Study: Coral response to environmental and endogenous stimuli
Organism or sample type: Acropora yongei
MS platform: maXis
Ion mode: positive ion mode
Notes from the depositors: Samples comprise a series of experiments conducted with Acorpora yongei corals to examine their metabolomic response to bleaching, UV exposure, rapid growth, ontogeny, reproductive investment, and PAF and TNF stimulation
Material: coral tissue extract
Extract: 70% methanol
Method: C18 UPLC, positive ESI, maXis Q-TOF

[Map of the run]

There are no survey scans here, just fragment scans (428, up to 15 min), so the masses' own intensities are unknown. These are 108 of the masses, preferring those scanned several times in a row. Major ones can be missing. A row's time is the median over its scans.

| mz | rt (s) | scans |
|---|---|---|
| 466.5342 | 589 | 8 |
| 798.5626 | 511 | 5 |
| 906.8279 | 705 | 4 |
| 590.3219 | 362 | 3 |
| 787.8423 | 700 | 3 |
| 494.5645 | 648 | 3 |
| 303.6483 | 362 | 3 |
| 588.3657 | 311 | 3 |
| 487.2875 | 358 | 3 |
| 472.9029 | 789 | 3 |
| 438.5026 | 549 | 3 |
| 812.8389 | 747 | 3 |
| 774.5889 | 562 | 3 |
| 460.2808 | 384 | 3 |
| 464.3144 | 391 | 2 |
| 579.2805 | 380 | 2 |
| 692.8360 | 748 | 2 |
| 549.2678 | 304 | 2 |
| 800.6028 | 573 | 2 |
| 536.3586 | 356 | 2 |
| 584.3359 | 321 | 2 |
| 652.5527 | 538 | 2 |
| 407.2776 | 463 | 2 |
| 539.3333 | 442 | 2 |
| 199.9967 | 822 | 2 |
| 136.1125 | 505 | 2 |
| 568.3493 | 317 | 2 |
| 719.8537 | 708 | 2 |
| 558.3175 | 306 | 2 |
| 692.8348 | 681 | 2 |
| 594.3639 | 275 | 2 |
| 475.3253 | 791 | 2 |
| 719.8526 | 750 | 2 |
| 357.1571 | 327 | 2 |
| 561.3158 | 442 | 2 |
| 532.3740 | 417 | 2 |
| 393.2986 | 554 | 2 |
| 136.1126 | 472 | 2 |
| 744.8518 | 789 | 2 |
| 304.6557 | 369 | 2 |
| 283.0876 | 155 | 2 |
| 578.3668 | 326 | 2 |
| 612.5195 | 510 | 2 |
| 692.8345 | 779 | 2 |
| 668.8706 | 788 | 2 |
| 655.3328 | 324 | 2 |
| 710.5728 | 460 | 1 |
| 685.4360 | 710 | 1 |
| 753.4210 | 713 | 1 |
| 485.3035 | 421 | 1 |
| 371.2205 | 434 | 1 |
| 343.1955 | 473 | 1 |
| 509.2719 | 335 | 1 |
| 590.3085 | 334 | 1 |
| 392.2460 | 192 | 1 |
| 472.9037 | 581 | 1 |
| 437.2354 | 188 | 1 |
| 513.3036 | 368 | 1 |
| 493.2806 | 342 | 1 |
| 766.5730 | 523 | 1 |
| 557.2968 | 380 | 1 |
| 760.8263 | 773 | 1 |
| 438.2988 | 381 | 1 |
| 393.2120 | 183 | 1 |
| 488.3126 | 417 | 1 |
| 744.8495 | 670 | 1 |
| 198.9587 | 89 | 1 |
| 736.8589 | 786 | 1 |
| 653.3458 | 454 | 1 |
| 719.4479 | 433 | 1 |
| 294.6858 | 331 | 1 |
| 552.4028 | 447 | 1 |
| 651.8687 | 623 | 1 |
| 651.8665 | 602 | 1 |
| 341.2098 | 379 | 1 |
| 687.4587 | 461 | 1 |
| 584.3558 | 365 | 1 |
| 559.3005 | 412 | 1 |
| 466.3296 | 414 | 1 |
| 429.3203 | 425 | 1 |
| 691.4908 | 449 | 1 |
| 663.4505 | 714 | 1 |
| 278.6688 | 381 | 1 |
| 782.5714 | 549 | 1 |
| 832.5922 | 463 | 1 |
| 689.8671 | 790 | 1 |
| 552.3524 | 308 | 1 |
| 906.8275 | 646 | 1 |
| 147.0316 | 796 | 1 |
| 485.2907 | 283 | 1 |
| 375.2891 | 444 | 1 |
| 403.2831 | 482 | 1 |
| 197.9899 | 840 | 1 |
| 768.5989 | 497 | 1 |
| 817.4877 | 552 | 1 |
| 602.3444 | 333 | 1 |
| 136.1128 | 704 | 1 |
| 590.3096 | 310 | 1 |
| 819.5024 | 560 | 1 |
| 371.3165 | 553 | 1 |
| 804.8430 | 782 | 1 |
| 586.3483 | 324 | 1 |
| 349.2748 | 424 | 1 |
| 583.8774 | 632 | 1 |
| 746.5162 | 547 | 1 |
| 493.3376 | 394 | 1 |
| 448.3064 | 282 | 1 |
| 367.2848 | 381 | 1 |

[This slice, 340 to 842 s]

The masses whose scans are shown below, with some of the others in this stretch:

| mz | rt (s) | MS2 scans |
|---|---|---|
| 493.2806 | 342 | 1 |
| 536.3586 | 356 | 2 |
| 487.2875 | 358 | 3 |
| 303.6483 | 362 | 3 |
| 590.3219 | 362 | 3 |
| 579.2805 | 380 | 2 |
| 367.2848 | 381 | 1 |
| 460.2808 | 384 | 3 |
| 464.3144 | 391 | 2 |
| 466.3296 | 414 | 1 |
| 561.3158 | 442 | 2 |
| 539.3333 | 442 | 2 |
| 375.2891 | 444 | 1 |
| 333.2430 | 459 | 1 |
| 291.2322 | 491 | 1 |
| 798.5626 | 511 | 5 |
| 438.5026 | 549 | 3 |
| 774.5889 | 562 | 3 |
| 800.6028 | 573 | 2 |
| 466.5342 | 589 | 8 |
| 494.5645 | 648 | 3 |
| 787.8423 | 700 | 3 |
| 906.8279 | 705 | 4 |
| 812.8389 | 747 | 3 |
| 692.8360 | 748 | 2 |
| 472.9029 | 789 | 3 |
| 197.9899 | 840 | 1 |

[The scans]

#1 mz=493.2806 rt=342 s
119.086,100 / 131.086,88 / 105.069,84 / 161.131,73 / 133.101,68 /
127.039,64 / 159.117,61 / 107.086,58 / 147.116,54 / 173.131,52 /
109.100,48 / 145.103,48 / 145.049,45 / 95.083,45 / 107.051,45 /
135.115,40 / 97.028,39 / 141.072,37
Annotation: Ion formula probably C27H41O8+.
Assigned peaks: 173.131 C13H17+ | 161.131 C12H17+ | 159.117 C12H15+ | 147.116 C11H15+ | 145.049 C6H9O4+ | 135.115 C10H15+ | 133.101 C10H13+ | 131.086 C10H11+ | 127.039 C6H7O3+ | 119.086 C9H11+ | 109.100 C8H13+ | 107.086 C8H11+ | 107.051 C7H7O+ | 105.069 C8H9+ | 97.028 C5H5O2+

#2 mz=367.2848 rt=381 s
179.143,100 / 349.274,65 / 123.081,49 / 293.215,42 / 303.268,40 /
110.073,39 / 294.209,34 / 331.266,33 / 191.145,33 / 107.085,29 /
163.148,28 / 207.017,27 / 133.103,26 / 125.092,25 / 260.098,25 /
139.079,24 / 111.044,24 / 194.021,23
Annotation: Ion formula C22H39O4+; adduct and structure open. Much of the strong signal is not assigned to this ion.

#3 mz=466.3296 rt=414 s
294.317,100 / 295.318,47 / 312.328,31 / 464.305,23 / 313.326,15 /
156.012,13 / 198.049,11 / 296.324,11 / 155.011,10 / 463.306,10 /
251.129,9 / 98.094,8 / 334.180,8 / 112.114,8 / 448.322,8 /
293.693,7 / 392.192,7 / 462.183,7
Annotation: Likely the lipid LPE O-18:1 (C23H48NO6P, [M+H]+).
Assigned peaks: 448.322 C23H47NO5P+ loss of H2O | 312.328 C20H42NO+ | 294.317 C20H40N+ | 112.114 C7H14N+

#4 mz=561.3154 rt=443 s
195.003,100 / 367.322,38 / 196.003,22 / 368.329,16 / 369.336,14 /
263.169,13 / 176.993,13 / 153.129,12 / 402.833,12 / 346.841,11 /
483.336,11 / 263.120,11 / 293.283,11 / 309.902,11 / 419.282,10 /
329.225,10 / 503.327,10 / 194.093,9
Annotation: Ion formula probably C26H51NaO9P+.
Assigned peaks: 419.282 C25H39O5+ | 369.336 C23H45O3+

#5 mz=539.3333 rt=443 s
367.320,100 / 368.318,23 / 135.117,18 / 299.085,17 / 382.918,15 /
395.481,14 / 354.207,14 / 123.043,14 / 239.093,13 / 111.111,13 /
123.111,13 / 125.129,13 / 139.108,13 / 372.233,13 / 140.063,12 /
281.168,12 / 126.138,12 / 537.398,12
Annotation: Ion formula probably C26H52O9P+. A better scan would help confirm this. Much of the strong signal is not assigned to this ion.

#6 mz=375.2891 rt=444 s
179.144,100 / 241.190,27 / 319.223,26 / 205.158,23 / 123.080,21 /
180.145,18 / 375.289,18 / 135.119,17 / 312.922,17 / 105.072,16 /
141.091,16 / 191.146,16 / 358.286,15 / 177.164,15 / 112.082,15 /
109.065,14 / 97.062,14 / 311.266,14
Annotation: Ion formula probably C24H39O3+.
Assigned peaks: 375.289 precursor | 319.223 C20H31O3+ loss of C4H8 | 205.158 C14H21O+ | 179.144 C12H19O+ | 177.164 C13H21+ | 141.091 C8H13O2+ | 135.119 C10H15+ | 123.080 C8H11O+ | 109.065 C7H9O+

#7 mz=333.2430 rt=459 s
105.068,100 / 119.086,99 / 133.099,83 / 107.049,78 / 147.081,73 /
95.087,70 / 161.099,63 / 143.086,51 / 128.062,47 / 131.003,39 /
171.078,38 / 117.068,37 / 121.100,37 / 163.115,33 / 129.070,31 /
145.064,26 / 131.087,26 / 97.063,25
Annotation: Ion formula C21H33O3+; adduct and structure open.
Assigned peaks: 171.078 C12H11O+ | 147.081 C10H11O+ | 145.064 C10H9O+ | 143.086 C11H11+ | 133.099 C10H13+ | 131.087 C10H11+ | 129.070 C10H9+ | 121.100 C9H13+ | 119.086 C9H11+ | 117.068 C9H9+ | 107.049 C7H7O+ | 97.063 C6H9O+ | 95.087 C7H11+

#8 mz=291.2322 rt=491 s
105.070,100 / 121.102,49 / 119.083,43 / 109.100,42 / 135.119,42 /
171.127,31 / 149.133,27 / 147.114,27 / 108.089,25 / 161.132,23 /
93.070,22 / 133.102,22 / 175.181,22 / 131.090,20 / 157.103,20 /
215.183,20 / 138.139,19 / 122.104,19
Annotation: Ion formula C19H31O2+; adduct and structure open. Much of the strong signal is not assigned to this ion.

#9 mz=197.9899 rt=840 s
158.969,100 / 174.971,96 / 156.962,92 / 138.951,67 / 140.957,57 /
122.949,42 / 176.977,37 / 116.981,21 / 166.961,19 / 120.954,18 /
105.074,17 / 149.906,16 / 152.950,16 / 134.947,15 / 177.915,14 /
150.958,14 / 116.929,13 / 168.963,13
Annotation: Reads as inorganic or metal-containing ion.

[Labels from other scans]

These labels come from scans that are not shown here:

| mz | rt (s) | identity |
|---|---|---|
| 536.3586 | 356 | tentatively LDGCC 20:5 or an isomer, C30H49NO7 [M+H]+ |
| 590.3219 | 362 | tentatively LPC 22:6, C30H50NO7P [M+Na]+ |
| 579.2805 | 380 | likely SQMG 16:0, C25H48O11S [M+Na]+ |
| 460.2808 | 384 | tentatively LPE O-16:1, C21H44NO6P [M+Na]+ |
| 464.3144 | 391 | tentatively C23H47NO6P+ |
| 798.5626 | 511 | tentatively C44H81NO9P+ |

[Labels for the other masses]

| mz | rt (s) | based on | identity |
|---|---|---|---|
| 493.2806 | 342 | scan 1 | tentatively C27H41O8+ |
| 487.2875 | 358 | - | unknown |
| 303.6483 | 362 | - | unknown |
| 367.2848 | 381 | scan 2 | probably C22H39O4+ (the spectrum may be mixed) |
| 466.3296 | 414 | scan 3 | likely LPE O-18:1, C23H48NO6P [M+H]+ |
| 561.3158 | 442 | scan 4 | tentatively C26H51NaO9P+ |
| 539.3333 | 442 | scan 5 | tentatively C26H52O9P+ (the spectrum may be mixed) |
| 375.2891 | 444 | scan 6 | tentatively C24H39O3+ |
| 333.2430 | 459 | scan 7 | C21H33O3+ |
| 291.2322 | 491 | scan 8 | probably C19H31O2+ (the spectrum may be mixed) |
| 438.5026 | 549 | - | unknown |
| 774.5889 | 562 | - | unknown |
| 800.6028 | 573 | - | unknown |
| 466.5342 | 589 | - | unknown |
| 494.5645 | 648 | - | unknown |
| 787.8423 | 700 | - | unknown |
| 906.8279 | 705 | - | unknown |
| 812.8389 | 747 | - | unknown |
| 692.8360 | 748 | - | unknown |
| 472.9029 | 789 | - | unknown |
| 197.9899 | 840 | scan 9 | probably an inorganic or metal-containing ion |